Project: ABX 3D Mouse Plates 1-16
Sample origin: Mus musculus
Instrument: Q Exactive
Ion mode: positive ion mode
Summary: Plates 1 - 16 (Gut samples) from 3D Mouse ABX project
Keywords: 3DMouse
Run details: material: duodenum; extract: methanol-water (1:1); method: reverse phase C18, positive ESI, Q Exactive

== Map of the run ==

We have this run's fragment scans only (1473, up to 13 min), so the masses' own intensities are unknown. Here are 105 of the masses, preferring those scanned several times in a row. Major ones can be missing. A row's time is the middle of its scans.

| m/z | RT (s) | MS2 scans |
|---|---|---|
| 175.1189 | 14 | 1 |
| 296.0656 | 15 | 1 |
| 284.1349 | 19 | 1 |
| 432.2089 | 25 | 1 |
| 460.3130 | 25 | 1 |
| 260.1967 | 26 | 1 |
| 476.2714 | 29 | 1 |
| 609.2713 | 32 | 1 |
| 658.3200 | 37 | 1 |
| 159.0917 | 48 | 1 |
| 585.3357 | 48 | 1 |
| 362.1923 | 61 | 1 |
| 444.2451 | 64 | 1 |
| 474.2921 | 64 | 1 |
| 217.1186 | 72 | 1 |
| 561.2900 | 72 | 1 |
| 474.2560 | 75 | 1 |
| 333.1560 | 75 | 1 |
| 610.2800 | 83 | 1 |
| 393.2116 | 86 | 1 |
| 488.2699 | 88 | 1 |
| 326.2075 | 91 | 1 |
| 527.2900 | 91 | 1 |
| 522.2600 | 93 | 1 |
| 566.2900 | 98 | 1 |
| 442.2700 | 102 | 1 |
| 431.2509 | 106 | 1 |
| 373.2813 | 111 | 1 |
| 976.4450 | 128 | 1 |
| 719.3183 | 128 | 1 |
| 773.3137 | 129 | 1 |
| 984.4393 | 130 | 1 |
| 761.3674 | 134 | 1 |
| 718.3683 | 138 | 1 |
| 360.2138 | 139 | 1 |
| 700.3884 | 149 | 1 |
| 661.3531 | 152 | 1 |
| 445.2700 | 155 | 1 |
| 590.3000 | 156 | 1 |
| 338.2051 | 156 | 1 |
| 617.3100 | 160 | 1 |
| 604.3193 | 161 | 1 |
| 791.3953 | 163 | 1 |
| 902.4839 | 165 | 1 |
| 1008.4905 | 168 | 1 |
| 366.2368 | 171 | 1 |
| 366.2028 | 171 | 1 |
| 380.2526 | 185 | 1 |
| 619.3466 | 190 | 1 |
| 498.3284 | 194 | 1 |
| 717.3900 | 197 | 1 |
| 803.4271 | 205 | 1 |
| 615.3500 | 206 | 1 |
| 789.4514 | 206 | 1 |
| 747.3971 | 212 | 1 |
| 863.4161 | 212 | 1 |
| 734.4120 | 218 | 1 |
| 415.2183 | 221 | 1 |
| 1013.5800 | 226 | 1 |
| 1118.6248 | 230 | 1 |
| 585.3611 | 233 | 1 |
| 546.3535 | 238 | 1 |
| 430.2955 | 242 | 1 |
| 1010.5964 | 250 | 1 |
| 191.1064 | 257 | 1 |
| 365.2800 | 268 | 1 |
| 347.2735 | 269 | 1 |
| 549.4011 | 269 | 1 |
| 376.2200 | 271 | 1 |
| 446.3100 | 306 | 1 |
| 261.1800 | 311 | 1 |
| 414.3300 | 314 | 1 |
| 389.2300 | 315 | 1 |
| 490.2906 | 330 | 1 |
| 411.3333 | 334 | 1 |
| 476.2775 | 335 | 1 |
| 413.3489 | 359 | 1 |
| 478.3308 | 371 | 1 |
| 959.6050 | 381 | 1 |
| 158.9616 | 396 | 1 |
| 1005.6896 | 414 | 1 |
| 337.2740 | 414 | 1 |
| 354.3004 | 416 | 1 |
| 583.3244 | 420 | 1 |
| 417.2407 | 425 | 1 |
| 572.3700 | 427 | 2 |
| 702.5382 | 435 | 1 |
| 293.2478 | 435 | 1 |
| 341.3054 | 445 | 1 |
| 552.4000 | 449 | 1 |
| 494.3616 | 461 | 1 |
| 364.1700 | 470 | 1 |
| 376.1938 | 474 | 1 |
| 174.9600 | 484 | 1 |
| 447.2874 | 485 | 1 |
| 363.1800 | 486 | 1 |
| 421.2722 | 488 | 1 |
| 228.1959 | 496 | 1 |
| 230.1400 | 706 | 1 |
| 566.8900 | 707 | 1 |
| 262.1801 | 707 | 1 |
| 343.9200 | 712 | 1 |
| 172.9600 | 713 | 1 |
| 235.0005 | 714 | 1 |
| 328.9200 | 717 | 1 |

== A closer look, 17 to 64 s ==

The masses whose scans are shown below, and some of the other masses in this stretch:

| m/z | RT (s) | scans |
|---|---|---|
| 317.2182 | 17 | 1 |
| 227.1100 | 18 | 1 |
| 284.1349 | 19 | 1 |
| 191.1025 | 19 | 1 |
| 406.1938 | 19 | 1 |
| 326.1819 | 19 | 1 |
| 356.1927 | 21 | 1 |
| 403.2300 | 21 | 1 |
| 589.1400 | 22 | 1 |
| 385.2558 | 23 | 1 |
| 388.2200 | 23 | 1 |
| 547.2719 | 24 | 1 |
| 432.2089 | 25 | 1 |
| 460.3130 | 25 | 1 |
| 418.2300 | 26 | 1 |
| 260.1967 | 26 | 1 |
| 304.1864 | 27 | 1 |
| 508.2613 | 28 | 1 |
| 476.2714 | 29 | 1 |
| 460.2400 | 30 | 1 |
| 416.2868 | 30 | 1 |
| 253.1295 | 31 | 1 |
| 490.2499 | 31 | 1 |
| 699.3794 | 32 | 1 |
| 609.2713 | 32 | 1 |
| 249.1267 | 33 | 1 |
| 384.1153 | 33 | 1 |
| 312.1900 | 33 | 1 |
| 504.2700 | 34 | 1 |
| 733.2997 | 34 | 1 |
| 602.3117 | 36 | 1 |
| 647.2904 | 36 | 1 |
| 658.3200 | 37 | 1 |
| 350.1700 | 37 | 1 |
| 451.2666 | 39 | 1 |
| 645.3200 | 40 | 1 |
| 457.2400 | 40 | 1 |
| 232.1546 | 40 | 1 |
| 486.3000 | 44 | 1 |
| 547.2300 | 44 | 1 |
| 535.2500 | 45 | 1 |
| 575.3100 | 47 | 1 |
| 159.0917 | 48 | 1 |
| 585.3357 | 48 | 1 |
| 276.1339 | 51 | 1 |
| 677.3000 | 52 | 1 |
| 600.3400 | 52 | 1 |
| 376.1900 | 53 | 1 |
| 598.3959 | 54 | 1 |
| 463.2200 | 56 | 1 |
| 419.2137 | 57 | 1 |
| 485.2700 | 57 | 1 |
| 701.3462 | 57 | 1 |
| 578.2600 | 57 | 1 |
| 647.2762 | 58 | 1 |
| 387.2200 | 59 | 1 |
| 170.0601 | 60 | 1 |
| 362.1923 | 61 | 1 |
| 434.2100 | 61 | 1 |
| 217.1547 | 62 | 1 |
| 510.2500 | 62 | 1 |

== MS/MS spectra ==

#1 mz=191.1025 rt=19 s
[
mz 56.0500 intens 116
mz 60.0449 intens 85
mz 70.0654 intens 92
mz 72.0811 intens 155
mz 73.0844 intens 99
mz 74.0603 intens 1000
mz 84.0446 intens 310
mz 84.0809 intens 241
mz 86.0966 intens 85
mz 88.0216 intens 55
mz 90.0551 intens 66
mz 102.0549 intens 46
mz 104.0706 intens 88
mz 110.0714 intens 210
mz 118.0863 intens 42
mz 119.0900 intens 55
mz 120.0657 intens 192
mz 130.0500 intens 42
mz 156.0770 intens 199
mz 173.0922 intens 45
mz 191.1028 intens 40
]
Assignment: Likely formula C7H14N2O4 ([M+H]+, ion C7H15N2O4+). (p = 0.99)

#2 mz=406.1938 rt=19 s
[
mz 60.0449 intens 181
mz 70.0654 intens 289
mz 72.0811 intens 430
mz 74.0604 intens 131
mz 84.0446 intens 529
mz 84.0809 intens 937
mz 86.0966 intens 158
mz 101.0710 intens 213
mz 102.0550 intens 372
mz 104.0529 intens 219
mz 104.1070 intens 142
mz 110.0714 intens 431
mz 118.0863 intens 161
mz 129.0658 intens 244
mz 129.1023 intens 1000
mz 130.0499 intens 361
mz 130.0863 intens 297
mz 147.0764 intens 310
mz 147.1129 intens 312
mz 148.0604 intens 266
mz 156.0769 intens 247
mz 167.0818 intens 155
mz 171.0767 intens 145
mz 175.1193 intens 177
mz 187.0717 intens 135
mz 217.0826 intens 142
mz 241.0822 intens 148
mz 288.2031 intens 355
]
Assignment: Small ions: 110.0714 C5H8N3+, 102.0550 C4H8NO2+, 84.0809 C5H10N+, 84.0446 C4H6NO+, 72.0811 C4H10N+. Tentative formulas, best first: C15H28N5O8+, score 0.26.

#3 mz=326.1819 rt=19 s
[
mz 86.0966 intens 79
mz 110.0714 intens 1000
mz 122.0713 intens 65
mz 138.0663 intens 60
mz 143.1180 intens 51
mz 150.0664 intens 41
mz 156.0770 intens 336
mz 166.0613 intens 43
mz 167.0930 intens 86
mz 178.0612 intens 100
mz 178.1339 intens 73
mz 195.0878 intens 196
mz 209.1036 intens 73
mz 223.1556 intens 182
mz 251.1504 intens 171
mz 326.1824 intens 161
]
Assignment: Fragment formulas: 223.1556 C11H19N4O+, 195.0878 C8H11N4O2+, 156.0770 C6H10N3O2+, 110.0714 C5H8N3+. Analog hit: Histidinyl-Isoleucine | CCC(C)C(NC(=O)C(N)Cc1c[nH]cn1)C(=O)O | [M+H]+ | delta +57.0215 | +C2H3NO. So [M+H]+ of C14H23N5O4. Likely change: a glycine residue added. Treat the relationship as a lead only.

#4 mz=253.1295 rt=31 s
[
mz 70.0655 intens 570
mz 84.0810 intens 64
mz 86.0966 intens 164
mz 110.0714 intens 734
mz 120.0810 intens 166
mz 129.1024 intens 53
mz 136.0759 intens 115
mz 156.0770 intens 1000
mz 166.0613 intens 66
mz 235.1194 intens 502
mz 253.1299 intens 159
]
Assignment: Fragments: 235.1194 C11H15N4O2+, 156.0770 C6H10N3O2+, 120.0810 C8H10N+, 110.0714 C5H8N3+, 86.0966 C5H12N+, 70.0655 C4H8N+. Composition C11H17N4O3+; not identified further. (p = 1.00) Class: Carboxylic acids and derivatives.

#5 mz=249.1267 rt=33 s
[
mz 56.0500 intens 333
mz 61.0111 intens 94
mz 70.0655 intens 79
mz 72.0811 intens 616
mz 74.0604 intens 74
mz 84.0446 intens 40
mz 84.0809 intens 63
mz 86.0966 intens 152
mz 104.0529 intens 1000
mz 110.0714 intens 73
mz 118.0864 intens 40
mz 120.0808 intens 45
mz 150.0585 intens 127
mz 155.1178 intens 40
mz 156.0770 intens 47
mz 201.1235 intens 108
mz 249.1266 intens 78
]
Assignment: [M+H]+ of met-val (C10H20N2O3S); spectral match. CSCCC(N)C(=O)NC(C(=O)O)C(C)C. Belongs to Organic acids and derivatives / Carboxylic acids and derivatives.

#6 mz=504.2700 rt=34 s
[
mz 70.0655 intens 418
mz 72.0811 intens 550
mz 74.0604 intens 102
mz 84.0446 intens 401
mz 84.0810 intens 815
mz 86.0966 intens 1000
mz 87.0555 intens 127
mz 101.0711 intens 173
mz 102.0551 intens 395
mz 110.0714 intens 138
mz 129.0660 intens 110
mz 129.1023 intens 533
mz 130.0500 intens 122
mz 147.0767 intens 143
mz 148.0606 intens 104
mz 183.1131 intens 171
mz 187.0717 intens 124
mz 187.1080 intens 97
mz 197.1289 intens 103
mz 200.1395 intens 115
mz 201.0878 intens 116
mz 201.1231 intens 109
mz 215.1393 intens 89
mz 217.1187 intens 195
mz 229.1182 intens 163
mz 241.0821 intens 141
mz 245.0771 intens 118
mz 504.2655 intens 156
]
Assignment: Composition C21H38N5O9+; not identified further. (p = 0.92)

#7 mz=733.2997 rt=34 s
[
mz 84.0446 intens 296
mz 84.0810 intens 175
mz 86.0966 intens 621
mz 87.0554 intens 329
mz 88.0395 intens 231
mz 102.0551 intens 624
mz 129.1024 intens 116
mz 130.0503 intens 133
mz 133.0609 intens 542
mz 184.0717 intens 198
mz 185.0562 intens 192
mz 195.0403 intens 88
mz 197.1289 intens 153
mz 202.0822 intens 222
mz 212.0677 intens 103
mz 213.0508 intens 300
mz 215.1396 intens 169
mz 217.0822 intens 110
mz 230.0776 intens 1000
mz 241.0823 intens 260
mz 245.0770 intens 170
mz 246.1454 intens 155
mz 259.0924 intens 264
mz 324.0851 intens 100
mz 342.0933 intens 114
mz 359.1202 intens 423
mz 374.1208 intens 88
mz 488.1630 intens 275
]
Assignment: Likely formula C28H44N8O15 ([M+H]+, ion C28H45N8O15+). (p = 0.94) Class: Polypeptides.

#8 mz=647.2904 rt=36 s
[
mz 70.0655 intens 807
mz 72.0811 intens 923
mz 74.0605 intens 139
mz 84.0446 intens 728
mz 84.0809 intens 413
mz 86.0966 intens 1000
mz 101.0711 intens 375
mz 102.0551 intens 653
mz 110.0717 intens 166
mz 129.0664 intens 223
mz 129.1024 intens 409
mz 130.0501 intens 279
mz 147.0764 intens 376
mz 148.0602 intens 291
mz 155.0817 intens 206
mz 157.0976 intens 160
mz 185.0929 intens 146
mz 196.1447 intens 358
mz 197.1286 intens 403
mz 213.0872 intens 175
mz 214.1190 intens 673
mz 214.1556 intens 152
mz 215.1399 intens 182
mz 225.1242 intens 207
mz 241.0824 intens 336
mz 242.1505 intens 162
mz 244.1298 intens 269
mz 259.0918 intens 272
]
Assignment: Small ions: 102.0551 C4H8NO2+, 86.0966 C5H12N+, 84.0446 C4H6NO+, 72.0811 C4H10N+, 70.0655 C4H8N+.

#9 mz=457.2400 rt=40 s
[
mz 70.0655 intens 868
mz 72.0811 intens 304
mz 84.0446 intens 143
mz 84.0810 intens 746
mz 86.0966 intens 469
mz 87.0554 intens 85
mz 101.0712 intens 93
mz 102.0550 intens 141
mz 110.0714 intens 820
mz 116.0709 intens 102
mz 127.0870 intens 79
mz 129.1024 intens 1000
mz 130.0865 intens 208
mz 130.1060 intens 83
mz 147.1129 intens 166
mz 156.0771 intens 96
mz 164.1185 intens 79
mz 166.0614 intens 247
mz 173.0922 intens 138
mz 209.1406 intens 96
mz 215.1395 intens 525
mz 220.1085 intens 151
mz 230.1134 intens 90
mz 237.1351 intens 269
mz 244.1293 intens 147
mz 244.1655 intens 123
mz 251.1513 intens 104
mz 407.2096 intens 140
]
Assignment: Small ions: 110.0714 C5H8N3+, 86.0966 C5H12N+, 84.0810 C5H10N+, 72.0811 C4H10N+, 70.0655 C4H8N+.

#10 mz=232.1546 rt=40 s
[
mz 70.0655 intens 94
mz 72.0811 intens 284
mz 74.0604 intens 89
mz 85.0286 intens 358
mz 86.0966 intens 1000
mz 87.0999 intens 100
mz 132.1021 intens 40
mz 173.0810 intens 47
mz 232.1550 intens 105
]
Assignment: Composition C11H22NO4+; not identified further. (p = 1.00)

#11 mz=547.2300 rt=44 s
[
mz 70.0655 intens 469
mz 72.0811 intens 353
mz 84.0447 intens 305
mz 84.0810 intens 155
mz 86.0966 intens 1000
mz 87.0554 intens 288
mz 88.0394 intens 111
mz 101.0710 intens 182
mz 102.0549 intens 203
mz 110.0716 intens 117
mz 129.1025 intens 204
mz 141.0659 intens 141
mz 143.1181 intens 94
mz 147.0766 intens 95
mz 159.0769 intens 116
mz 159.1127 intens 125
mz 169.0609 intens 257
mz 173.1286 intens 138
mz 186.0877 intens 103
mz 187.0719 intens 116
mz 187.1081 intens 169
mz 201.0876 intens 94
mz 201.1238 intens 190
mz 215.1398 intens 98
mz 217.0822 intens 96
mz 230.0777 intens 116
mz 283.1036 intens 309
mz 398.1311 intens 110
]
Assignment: Small ions: 87.0554 C3H7N2O+, 86.0966 C5H12N+, 84.0447 C4H6NO+, 72.0811 C4H10N+, 70.0655 C4H8N+. Tentative formulas, best first: C27H35N2O10+, score 0.14.

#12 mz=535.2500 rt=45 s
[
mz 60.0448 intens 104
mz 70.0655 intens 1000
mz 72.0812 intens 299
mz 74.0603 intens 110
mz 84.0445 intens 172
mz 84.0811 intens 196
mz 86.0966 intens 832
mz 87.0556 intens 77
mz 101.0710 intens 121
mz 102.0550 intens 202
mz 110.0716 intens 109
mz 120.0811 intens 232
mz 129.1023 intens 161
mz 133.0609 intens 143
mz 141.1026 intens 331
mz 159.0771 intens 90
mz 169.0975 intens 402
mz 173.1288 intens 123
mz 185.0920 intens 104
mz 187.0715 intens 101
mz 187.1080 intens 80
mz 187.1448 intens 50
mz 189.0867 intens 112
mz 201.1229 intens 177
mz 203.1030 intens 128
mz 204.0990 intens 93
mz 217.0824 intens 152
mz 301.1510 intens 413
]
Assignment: Small ions: 169.0975 C8H13N2O2+, 141.1026 C7H13N2O+, 86.0966 C5H12N+, 72.0812 C4H10N+, 70.0655 C4H8N+. Tentative formulas, best first: C23H39N2O12+, score 0.85.

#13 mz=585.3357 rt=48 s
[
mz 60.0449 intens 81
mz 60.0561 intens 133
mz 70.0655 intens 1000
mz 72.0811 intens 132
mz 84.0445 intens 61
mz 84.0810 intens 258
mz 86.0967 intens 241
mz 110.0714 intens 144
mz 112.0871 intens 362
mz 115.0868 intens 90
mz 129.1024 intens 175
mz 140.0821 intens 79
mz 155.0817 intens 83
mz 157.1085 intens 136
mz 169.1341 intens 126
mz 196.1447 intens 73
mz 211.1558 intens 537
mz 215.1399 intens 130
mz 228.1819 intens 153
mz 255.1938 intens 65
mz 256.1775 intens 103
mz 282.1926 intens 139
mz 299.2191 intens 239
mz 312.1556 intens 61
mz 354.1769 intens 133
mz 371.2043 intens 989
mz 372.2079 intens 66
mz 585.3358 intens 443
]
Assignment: Likely formula C25H44N8O8 ([M+H]+, ion C25H45N8O8+). (p = 0.92). Class: Polypeptides.
Ranked candidates for C25H44N8O8 [M+H]+:
CC(C)C(NC(=O)C1CCCN1C(=O)C(CC(=O)O)NC(=O)C(NC(=O)C(N)CCCNC(=N)N)C(C)C)C(=O)O (in silico) 0.16
other 0.84

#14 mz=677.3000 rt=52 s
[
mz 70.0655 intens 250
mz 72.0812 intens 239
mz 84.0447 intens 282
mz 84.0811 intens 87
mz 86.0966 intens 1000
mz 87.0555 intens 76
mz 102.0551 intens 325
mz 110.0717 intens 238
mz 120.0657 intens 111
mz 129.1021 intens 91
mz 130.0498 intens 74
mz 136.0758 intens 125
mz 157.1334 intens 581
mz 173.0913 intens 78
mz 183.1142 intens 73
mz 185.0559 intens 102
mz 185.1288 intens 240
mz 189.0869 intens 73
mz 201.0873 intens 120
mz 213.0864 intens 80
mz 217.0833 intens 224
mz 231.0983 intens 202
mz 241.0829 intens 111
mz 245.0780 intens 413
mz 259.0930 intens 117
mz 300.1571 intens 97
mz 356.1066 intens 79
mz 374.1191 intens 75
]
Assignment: Small ions: 102.0551 C4H8NO2+, 86.0966 C5H12N+, 84.0447 C4H6NO+, 72.0812 C4H10N+, 70.0655 C4H8N+. Tentative formulas, best first: C27H45N6O14+, score 0.20.

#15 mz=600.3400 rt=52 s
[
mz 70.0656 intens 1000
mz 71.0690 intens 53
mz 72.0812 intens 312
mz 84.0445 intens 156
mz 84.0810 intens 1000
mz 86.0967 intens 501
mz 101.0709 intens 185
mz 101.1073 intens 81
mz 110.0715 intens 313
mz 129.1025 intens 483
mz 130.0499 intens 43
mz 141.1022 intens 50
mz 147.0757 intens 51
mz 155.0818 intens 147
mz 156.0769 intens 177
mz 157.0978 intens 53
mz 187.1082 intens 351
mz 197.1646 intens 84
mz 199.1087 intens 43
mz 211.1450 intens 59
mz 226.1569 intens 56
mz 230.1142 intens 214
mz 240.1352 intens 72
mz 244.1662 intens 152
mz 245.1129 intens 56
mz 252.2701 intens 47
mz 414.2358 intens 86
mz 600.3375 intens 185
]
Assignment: Small ions: 110.0715 C5H8N3+, 86.0967 C5H12N+, 84.0810 C5H10N+, 72.0812 C4H10N+, 70.0656 C4H8N+. Tentative formulas, best first: C31H46N5O7+, score 0.12.

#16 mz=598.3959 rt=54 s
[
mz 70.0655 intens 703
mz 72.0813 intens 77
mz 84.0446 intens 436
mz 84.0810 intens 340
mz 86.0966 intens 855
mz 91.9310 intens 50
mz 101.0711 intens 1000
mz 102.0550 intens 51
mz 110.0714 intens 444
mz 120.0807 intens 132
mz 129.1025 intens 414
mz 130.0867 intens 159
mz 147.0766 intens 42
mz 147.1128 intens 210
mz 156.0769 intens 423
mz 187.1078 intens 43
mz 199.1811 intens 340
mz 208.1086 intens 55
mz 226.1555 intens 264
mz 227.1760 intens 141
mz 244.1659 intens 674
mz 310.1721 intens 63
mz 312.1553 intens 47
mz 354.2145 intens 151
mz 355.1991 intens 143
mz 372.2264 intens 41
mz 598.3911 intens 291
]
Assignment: Assigned ions: 101.0711 C4H9N2O+, 86.0966 C5H12N+. Likely formula C28H51N7O7 ([M+H]+, ion C28H52N7O7+). (p = 0.96)

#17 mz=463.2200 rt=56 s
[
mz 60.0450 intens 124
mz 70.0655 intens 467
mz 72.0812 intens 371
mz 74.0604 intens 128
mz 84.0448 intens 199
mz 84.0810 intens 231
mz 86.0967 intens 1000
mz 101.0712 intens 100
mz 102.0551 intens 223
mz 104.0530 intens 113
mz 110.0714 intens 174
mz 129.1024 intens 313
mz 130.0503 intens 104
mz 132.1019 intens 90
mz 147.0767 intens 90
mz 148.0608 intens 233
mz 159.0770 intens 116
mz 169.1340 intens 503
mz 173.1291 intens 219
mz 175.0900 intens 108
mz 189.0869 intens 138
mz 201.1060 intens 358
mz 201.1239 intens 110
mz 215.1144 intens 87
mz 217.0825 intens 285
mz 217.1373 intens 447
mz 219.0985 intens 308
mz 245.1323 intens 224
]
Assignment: Small ions: 169.1340 C9H17N2O+, 148.0608 C5H10NO4+, 86.0967 C5H12N+, 72.0812 C4H10N+, 70.0655 C4H8N+.

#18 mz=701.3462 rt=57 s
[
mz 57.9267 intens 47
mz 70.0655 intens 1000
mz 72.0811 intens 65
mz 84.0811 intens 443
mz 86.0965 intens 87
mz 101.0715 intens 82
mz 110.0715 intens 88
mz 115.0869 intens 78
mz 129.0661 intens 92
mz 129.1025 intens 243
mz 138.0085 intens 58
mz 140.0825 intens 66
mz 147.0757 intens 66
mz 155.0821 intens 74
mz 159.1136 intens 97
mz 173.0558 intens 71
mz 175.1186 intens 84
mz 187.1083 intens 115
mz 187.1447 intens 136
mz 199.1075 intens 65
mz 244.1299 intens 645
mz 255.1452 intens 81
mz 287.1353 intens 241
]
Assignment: Small ions: 159.1136 C7H15N2O2+, 129.0661 C5H9N2O2+, 110.0715 C5H8N3+, 84.0811 C5H10N+, 70.0655 C4H8N+. Tentative formulas, best first: C28H53N4O16+, score 0.35.

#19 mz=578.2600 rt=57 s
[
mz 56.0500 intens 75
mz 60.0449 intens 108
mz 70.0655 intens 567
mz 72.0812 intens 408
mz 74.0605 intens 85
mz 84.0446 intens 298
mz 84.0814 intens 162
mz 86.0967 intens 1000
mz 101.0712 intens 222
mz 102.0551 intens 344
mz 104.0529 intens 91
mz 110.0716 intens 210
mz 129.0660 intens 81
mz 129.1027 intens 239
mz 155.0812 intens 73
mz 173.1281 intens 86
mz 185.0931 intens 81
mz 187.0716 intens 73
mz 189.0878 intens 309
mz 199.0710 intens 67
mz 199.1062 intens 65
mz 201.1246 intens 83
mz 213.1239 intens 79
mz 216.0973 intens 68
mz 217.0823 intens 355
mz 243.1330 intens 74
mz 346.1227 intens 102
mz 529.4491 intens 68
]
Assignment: Likely formula C22H39N7O9S ([M+H]+, ion C22H40N7O9S+). A better scan would help confirm this. (p = 0.74)

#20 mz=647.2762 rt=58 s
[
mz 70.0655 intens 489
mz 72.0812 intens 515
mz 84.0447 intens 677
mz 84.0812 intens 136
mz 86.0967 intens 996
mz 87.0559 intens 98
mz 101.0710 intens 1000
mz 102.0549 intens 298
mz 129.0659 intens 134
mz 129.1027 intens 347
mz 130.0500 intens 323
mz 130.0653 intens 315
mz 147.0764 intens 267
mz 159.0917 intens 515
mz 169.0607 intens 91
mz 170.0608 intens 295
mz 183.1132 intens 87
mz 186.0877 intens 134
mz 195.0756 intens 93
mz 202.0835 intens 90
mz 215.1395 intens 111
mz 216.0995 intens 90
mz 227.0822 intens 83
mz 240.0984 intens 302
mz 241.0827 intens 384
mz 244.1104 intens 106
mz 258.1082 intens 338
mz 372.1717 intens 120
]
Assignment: Assigned product ions: 159.0917 C10H11N2+, 101.0710 C4H9N2O+, 86.0967 C5H12N+, 84.0447 C4H6NO+, 72.0812 C4H10N+, 70.0655 C4H8N+. Likely formula C28H38N8O10 ([M+H]+, ion C28H39N8O10+). (p = 0.91) Class: Polypeptides.

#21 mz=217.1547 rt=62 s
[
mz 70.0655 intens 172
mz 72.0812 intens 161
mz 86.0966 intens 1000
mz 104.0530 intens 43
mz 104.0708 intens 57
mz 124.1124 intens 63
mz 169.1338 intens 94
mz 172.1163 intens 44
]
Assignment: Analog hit: H-Leu-Ile-OH | CCC(C)C(NC(=O)C(N)CC(C)C)C(=O)O | [M+H]+ | delta -28.0313 | -C2H4. Likely C10H20N2O3, observed as [M+H]+. The formula is firmer than the structure.

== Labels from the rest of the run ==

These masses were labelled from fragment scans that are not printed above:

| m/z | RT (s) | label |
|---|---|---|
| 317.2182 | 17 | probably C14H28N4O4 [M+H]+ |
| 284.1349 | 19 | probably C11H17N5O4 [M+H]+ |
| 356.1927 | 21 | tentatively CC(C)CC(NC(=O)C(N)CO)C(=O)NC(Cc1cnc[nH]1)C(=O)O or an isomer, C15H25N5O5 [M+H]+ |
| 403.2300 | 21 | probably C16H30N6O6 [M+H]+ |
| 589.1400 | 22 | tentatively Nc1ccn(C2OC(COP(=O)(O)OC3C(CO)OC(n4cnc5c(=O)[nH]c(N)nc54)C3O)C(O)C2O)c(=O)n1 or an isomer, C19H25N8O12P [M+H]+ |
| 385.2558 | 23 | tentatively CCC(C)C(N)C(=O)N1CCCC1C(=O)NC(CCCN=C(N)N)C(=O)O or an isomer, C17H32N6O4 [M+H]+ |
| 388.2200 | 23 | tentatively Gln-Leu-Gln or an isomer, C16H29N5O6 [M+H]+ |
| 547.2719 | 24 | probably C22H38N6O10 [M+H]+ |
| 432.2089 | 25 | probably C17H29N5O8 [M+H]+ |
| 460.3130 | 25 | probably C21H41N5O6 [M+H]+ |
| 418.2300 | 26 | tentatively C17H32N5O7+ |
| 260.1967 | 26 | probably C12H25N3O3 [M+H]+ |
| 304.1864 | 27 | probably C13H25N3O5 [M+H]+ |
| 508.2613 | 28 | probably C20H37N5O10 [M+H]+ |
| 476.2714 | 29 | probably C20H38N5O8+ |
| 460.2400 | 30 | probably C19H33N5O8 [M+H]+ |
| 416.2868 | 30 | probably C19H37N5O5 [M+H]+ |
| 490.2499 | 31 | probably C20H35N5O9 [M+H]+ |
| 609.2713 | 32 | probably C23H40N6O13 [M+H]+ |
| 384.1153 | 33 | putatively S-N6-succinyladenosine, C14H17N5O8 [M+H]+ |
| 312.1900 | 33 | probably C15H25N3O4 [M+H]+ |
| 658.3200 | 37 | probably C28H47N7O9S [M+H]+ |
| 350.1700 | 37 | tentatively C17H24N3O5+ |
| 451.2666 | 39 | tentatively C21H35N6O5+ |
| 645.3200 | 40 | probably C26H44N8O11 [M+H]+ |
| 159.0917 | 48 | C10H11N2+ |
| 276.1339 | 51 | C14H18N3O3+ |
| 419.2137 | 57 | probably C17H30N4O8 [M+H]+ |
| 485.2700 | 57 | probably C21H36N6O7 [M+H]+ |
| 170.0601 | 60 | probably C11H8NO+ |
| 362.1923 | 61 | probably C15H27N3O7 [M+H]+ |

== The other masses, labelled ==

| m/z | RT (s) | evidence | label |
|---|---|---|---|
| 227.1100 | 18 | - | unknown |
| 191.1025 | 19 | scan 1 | probably C7H14N2O4 [M+H]+ |
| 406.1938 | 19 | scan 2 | unknown |
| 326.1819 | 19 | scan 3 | probably C14H23N5O4 [M+H]+ |
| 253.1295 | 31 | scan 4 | C11H17N4O3+ |
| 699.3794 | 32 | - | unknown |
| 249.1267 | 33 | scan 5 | putatively met-val, C10H20N2O3S [M+H]+ |
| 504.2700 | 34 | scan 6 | C21H38N5O9+ |
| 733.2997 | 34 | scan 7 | probably C28H44N8O15 [M+H]+ |
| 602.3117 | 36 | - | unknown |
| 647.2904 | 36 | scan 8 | unknown |
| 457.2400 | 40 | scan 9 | unknown |
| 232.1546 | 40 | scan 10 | C11H22NO4+ |
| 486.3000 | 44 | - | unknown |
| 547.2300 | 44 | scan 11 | unknown |
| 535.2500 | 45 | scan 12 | unknown |
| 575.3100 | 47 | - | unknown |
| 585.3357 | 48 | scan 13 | probably C25H44N8O8 [M+H]+ |
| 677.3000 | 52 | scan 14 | unknown |
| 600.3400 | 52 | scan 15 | unknown |
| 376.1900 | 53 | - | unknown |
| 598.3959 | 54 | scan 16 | probably C28H51N7O7 [M+H]+ |
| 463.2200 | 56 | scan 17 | unknown |
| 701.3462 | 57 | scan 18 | unknown |
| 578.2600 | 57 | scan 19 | probably C22H39N7O9S [M+H]+ |
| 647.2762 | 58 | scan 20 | probably C28H38N8O10 [M+H]+ |
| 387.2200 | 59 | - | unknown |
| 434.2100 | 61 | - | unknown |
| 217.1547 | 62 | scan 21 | probably C10H20N2O3 [M+H]+ |
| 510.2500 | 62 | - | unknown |